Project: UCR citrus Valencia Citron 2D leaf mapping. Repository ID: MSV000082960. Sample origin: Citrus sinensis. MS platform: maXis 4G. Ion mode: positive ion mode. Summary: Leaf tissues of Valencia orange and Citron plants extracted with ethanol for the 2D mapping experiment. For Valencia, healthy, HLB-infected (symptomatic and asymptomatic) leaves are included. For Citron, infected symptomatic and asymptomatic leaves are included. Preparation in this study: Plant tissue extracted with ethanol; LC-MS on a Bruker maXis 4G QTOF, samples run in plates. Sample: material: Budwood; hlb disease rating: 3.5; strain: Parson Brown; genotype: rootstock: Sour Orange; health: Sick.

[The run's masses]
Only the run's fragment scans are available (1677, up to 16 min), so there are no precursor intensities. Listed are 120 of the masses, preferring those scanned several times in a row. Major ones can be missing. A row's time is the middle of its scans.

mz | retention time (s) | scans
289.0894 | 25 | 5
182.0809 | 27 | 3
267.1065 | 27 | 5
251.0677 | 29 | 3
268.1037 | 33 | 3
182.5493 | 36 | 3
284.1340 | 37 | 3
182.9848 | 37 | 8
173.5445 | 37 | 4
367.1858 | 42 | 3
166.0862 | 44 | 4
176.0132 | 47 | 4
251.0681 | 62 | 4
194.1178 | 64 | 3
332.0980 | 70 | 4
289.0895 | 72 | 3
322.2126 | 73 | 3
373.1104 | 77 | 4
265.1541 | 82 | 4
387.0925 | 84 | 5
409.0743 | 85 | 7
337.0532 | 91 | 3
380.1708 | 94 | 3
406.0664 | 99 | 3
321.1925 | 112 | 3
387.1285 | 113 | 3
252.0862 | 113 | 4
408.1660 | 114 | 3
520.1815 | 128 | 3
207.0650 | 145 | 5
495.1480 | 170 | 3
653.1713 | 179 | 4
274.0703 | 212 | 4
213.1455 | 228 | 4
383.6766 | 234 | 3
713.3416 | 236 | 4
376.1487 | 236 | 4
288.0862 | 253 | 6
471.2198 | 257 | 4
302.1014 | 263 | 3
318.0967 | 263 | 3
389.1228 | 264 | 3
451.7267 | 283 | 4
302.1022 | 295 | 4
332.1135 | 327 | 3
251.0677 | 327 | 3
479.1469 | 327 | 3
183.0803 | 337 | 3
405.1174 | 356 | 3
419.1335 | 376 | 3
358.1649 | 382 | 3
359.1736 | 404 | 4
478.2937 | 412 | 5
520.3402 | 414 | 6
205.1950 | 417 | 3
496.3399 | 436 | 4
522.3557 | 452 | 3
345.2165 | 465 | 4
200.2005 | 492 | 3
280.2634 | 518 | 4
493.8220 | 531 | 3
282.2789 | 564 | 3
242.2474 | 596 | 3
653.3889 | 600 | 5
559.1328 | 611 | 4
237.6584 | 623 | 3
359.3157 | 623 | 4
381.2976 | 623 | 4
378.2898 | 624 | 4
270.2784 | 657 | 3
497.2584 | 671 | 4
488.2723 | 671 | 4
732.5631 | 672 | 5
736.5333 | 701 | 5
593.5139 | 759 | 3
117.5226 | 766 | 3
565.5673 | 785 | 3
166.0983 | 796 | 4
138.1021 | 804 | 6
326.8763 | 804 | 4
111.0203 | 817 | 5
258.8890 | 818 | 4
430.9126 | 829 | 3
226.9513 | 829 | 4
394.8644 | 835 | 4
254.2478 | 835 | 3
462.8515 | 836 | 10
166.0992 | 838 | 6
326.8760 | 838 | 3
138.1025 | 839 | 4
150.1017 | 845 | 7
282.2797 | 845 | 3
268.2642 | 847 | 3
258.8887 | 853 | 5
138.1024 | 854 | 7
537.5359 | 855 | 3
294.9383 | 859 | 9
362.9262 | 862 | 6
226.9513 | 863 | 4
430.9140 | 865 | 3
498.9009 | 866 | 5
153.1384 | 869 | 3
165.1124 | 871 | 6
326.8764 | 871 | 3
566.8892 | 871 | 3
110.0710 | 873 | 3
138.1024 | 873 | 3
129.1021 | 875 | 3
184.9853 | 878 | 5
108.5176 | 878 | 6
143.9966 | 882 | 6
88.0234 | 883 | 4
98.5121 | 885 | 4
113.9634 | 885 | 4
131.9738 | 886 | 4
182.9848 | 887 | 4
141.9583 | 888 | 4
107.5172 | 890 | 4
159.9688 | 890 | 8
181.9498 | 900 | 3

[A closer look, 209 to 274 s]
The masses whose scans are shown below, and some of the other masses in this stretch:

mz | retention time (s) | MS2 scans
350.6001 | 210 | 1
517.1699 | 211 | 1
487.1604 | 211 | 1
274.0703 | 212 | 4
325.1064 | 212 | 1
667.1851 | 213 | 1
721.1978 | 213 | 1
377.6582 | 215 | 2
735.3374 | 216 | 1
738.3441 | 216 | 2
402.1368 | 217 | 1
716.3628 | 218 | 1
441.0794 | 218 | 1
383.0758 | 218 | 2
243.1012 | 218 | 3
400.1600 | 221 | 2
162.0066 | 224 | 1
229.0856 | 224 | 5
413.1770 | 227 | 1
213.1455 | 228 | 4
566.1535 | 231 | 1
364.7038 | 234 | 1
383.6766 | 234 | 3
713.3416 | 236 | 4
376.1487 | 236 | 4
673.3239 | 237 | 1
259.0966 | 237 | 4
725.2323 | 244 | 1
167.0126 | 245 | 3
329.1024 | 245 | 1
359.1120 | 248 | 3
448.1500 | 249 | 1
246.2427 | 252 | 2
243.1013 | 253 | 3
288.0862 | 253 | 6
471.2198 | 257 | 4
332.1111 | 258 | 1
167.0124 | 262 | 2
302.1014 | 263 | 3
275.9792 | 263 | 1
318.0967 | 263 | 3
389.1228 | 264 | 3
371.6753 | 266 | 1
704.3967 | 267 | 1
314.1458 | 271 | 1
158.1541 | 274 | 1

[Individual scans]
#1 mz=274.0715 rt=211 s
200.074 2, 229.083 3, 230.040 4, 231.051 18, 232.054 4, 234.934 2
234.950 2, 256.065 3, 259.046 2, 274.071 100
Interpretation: Best ion formula, uncertain: C14H12NO5+.

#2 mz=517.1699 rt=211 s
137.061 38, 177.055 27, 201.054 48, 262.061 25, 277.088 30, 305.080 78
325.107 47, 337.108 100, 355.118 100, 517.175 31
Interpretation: The ion is C26H29O11+.
Peaks: 177.055: C10H9O3+ | 201.054: C12H9O3+ | 277.088: C18H13O3+ | 305.080: C19H13O4+ | 325.107: C19H17O5+ (C7H12O6 lost) | 337.108: C20H17O5+ (C6H12O6 lost) | 355.118: C20H19O6+ (C6H10O5 lost) | 517.175: C26H29O11+ (precursor)

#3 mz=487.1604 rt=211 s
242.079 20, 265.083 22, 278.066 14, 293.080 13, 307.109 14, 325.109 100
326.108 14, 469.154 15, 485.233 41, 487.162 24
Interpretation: Best ion formula, uncertain: C25H27O10+.
Possible structures (probability): CCc1cc2c(=O)c(-c3ccc4c(c3)OCO4)c(C)oc2cc1OC1OC(CO)C(O)C(O)C1O as [M+H]+ (0.05) | Malvidin 3-galactoside, C=Cc1cc(-c2[o+]c3cc(O)cc(O)c3cc2OC2OC(CO)C(O)C(O)C2O)cc(OC)c1C as [M]+ (0.05) | something else (0.90)
Peaks: 293.080: C18H13O4+ (C7H14O6 lost) | 307.109: C23H15O+ | 325.109: C19H17O5+ (C6H10O5 lost) | 487.162: C25H27O10+ (precursor)

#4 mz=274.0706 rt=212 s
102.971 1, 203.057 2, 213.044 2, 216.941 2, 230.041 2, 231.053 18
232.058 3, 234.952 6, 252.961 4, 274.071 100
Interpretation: Best ion formula, uncertain: C14H12NO5+.
Possible structures for C14H11NO5 [M+H]+ (probability): COc1ccc2c3oc(=O)cc(O)c3c(=O)n(C)c2c1 (0.15) | COc1cc2oc(=O)cc(C)c2c2c(O)cc(=O)[nH]c12 (0.06) | COc1ccc2c(c1)c1oc(=O)cc(O)c1c(=O)n2C (0.05) | something else (0.74)

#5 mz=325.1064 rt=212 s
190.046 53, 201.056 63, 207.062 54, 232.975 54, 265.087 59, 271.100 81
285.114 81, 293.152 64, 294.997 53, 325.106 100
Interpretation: Best ion formula, uncertain: C19H17O5+. Possibly formed in the source. Some main peaks are unassigned, so the spectrum may be mixed.

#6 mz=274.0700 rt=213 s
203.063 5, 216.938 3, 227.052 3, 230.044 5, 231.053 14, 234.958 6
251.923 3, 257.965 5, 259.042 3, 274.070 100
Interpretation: Best ion formula, uncertain: C14H12NO5+. A better scan would help confirm this.

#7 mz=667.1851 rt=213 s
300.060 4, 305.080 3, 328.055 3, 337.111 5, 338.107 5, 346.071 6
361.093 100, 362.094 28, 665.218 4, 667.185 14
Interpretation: Likely formula C30H34O17 ([M+H]+, ion C30H35O17+). Likely class: Flavonoids.
Possible structures for C30H34O17 [M+H]+ (probability): COc1cc(-c2cc(=O)c3c(O)c(OC)c(OC4OC(COC(=O)CC(C)(O)CC(=O)O)C(O)C(O)C4O)c(OC)c3o2)ccc1O (0.13) | COc1cc(-c2cc(=O)c3c(O)c(OC)c(O)c(OC)c3o2)ccc1OC1OC(COC(=O)CC(C)(O)CC(=O)O)C(O)C(O)C1O (0.09) | COc1cc(-c2cc(=O)c3c(O)c(OC)c(OC4OC(COC(=O)CC(C)(O)CC(=O)O)C(O)C(O)C4O)cc3o2)cc(OC)c1O (in silico) (0.07) | something else (0.71)
Peaks: 337.111: C13H21O10+ | 361.093: C18H17O8+ | 667.185: C30H35O17+ (precursor)

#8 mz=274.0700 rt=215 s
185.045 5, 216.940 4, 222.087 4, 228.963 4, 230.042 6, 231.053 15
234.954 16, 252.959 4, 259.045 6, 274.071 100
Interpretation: Best ion formula, uncertain: C14H12NO5+. A better scan would help confirm this.

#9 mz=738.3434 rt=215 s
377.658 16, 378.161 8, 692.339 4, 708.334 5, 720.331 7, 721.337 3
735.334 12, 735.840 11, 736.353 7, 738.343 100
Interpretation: Precursor loses H2O to 720.331, CH2O to 708.334, CH2O2 to 692.339.

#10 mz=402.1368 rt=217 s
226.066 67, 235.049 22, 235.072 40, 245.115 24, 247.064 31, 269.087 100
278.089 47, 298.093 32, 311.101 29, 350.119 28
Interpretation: No annotation.

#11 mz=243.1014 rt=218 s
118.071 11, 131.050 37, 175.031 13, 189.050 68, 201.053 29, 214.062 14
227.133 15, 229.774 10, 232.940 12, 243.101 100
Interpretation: Likely formula C15H14O3 ([M+H]+, ion C15H15O3+).

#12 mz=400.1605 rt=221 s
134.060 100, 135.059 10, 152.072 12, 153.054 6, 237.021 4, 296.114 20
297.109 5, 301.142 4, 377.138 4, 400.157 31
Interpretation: Best ion formula, uncertain: C18H26NO9+. A better scan would help confirm this.
Peaks: 134.060: C8H8NO+ | 153.054: C8H9O3+ | 296.114: C14H18NO6+ (C4H8O3 lost) | 400.157: C18H26NO9+ (precursor)

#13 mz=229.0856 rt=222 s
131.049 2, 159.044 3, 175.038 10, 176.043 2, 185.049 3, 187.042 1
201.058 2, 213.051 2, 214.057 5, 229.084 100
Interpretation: Likely formula C14H12O3 ([M+H]+, ion C14H13O3+).
Possible structures for C14H14O4 [M+H-H2O]+ (probability): Marmesin, CC(C)(O)C1Cc2cc3ccc(=O)oc3cc2O1 (0.10) | Aegelinol, CC1(C)Oc2cc3oc(=O)ccc3cc2CC1O (0.05) | something else (0.85)
Peaks: 131.049: C9H7O+ (C5H6O2 lost) | 159.044: C10H7O2+ (C4H6O lost) | 175.038: C10H7O3+ (C4H6 lost) | 229.084: C14H13O3+ (precursor)

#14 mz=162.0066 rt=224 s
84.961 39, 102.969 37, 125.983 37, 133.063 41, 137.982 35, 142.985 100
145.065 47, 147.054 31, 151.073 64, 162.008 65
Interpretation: Unknown.

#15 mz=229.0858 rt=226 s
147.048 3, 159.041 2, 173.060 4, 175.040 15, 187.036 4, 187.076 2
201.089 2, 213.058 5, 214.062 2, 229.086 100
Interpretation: Likely formula C14H12O3 ([M+H]+, ion C14H13O3+). Likely class: Coumarins and derivatives. A better scan would help confirm this.
Possible structures for C14H12O3 [M+H]+ (probability): Seselin, CC1(C)C=Cc2c(ccc3ccc(=O)oc23)O1 (0.08) | angenomalin, C=C(C)C1Cc2c(ccc3ccc(=O)oc23)O1 (0.07) | something else (0.85)
Peaks: 173.060: C11H9O2+ (C3H4O lost) | 175.040: C10H7O3+ (C4H6 lost) | 187.076: C12H11O2+ (C2H2O lost) | 201.089: C13H13O2+ (CO lost) | 229.086: C14H13O3+ (precursor)

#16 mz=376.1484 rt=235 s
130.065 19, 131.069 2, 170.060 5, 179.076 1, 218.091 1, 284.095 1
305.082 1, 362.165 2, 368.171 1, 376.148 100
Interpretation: Best ion formula, uncertain: C22H22N3OS+. A better scan would help confirm this.
Peaks: 130.065: C9H8N+ | 170.060: C11H8NO+ | 376.148: C22H22N3OS+ (precursor)

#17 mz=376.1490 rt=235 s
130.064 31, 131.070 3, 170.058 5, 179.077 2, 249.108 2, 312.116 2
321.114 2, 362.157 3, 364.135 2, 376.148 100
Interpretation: Best ion formula, uncertain: C22H22N3OS+. A better scan would help confirm this.
Peaks: 130.064: C9H8N+ | 376.148: C22H22N3OS+ (precursor)

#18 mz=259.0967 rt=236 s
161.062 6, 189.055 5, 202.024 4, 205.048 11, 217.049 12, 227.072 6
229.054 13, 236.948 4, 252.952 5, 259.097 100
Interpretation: Likely formula C15H14O4 ([M+H]+, ion C15H15O4+).

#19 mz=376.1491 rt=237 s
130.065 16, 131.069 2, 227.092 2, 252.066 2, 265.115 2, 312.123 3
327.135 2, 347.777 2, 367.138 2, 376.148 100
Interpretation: Best ion formula, uncertain: C22H22N3OS+. A better scan would help confirm this.
Peaks: 130.065: C9H8N+ | 376.148: C22H22N3OS+ (precursor)

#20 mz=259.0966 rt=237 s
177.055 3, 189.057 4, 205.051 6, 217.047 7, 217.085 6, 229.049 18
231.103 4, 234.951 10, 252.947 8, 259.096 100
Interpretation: The ion is C15H15O4+.

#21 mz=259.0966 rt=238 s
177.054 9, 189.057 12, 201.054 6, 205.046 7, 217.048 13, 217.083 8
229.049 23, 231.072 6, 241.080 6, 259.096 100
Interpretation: Likely formula C15H14O4 ([M+H]+, ion C15H15O4+).

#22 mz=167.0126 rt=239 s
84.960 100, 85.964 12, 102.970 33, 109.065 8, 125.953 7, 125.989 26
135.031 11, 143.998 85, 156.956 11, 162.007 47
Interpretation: Reads as inorganic or metal-containing ion.

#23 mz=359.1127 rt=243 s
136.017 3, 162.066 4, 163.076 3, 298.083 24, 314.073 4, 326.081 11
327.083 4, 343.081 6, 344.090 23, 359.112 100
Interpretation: Likely formula C19H18O7 ([M+H]+, ion C19H19O7+). Likely class: Flavonoids.
Peaks: 163.076: C10H11O2+ (C9H8O5 lost) | 343.081: C18H15O7+ (CH4 lost) | 359.112: C19H19O7+ (precursor)

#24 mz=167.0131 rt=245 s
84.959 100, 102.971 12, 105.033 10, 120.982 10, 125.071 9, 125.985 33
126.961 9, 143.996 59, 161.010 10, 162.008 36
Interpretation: Reads as inorganic or metal-containing ion.

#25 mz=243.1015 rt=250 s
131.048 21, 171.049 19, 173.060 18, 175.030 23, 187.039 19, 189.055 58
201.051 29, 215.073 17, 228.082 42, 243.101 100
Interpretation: The ion is C15H15O3+.

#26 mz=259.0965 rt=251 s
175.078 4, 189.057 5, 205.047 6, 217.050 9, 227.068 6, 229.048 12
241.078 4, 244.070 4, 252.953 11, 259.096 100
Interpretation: Likely formula C15H14O4 ([M+H]+, ion C15H15O4+).

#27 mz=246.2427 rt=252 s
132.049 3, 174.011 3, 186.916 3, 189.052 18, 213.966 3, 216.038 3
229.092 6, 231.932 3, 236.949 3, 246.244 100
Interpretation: Best ion formula, uncertain: C14H32NO2+.

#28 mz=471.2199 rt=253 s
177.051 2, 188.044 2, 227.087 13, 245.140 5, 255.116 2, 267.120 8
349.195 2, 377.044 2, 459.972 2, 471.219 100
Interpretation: Best ion formula, uncertain: C21H36NaO10+. A better scan would help confirm this.
Peaks: 177.051: C8H10NaO3+ | 227.087: C9H16NaO5+ | 245.140: C12H21O5+ | 267.120: C12H20NaO5+ | 471.219: C21H36NaO10+ (precursor)

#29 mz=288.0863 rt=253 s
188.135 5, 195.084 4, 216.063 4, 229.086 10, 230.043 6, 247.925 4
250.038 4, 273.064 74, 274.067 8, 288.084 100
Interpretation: Likely formula C15H13NO5 ([M+H]+, ion C15H14NO5+). A better scan would help confirm this.
Peaks: 229.086: C14H13O3+ (CHNO2 lost) | 230.043: C12H8NO4+ (C3H6O lost) | 288.084: C15H14NO5+ (precursor)

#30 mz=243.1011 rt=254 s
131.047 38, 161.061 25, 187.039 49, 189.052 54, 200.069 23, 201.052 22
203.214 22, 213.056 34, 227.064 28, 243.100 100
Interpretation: The ion is C15H15O3+.

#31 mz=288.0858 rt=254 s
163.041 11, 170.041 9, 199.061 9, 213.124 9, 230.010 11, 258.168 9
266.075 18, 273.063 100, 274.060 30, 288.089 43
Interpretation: Likely formula C15H13NO5 ([M+H]+, ion C15H14NO5+). A better scan would help confirm this.
Peaks: 199.061: C9H11O5+ (C6H3N lost) | 288.089: C15H14NO5+ (precursor)

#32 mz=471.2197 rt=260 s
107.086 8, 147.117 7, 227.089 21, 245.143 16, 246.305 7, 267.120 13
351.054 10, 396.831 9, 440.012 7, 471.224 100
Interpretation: The ion is C21H36NaO10+. A better scan would help confirm this.

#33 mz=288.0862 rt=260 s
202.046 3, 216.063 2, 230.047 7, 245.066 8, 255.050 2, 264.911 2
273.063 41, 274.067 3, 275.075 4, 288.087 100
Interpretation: Likely formula C15H13NO5 ([M+H]+, ion C15H14NO5+). A better scan would help confirm this.
Possible structures for C15H13NO5 [M+H]+ (probability): 9-amino-6,7,8-trihydroxy-3-methoxy-4-methylphenalen-1-one, COC1=CC(=O)c2c(N)c(O)c(O)c3c(O)cc(C)c1c23 (0.12) | something else (0.88)
Peaks: 230.047: C12H8NO4+ (C3H6O lost) | 288.087: C15H14NO5+ (precursor)

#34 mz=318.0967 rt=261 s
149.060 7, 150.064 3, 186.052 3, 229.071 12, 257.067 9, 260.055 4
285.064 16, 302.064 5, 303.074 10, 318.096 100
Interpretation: Likely formula C16H15NO6 ([M+H]+, ion C16H16NO6+). Likely class: Quinolines and derivatives.
Peaks: 149.060: C9H9O2+ (C7H7NO4 lost) | 229.071: C10H13O6+ (C6H3N lost) | 260.055: C13H10NO5+ (C3H6O lost) | 302.064: C15H12NO6+ (CH4 lost) | 318.096: C16H16NO6+ (precursor)

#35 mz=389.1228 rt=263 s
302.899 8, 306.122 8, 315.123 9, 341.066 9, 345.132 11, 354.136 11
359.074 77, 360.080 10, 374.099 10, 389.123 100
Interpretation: Likely formula C20H20O8 ([M+H]+, ion C20H21O8+). Likely class: Flavonoids.
Peaks: 315.123: C18H19O5+ (C2H2O3 lost) | 341.066: C18H13O7+ | 345.132: C19H21O6+ (CO2 lost) | 359.074: C18H15O8+ (C2H6 lost) | 389.123: C20H21O8+ (precursor)

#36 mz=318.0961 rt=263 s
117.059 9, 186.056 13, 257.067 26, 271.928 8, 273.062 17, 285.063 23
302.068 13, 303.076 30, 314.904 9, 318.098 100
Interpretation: The ion is C16H16NO6+. A better scan would help confirm this.
Peaks: 186.056: C11H8NO2+ (C5H8O4 lost) | 302.068: C15H12NO6+ (CH4 lost) | 318.098: C16H16NO6+ (precursor)

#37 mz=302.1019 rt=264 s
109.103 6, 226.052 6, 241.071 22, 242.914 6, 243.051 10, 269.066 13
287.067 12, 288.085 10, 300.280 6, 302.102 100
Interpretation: The ion is C16H16NO5+.

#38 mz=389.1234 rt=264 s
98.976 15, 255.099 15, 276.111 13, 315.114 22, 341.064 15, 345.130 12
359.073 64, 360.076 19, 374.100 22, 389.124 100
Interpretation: The ion is C20H21O8+. A better scan would help confirm this.

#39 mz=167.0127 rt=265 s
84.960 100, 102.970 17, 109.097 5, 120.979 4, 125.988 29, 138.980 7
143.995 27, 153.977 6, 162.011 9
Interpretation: Reads as inorganic or metal-containing ion.

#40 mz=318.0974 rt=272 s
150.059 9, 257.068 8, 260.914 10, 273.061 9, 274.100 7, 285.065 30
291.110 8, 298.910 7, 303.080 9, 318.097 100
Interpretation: Best ion formula, uncertain: C16H16NO6+.

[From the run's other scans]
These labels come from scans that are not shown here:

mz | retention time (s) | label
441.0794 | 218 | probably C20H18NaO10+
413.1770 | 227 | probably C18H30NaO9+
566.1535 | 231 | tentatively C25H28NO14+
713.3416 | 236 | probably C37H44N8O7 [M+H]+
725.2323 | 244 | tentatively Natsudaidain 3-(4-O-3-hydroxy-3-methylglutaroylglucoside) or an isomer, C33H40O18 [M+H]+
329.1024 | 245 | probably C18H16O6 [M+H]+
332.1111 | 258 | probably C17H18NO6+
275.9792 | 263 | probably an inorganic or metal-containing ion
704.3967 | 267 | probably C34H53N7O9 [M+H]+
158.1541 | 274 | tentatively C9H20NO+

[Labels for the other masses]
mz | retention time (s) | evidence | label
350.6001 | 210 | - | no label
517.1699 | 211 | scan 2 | C26H29O11+
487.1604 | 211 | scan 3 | tentatively C25H27O10+
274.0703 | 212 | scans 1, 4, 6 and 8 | tentatively C14H12NO5+
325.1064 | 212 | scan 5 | tentatively C19H17O5+ (the spectrum may be mixed)
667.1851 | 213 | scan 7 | probably C30H34O17 [M+H]+
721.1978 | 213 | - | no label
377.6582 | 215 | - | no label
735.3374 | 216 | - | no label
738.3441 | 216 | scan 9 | no label
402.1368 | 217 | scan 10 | no label
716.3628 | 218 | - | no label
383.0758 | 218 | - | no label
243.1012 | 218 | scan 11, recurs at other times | probably C15H14O3 [M+H]+ (perhaps background, or a peak's tail)
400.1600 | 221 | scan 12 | tentatively C18H26NO9+
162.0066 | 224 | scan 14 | no label
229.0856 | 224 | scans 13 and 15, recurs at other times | probably C14H12O3 [M+H]+ (perhaps background, or a peak's tail)
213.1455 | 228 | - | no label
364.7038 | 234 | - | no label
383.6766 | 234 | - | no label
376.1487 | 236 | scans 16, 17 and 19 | tentatively C22H22N3OS+
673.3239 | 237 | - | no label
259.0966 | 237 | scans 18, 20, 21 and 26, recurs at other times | probably C15H14O4 [M+H]+ (perhaps background, or a peak's tail)
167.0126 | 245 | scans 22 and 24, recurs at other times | probably an inorganic or metal-containing ion (perhaps background, or a peak's tail)
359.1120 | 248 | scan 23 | probably C19H18O7 [M+H]+
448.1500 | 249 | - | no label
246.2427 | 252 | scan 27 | tentatively C14H32NO2+
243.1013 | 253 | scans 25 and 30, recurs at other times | probably C15H15O3+ (perhaps background, or a peak's tail)
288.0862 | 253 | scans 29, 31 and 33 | probably C15H13NO5 [M+H]+
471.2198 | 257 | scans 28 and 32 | tentatively C21H36NaO10+
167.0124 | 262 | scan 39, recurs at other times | probably an inorganic or metal-containing ion (perhaps background, or a peak's tail)
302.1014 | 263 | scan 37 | probably C16H16NO5+
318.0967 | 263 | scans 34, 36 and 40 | probably C16H15NO6 [M+H]+
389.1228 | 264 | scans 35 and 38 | probably C20H20O8 [M+H]+
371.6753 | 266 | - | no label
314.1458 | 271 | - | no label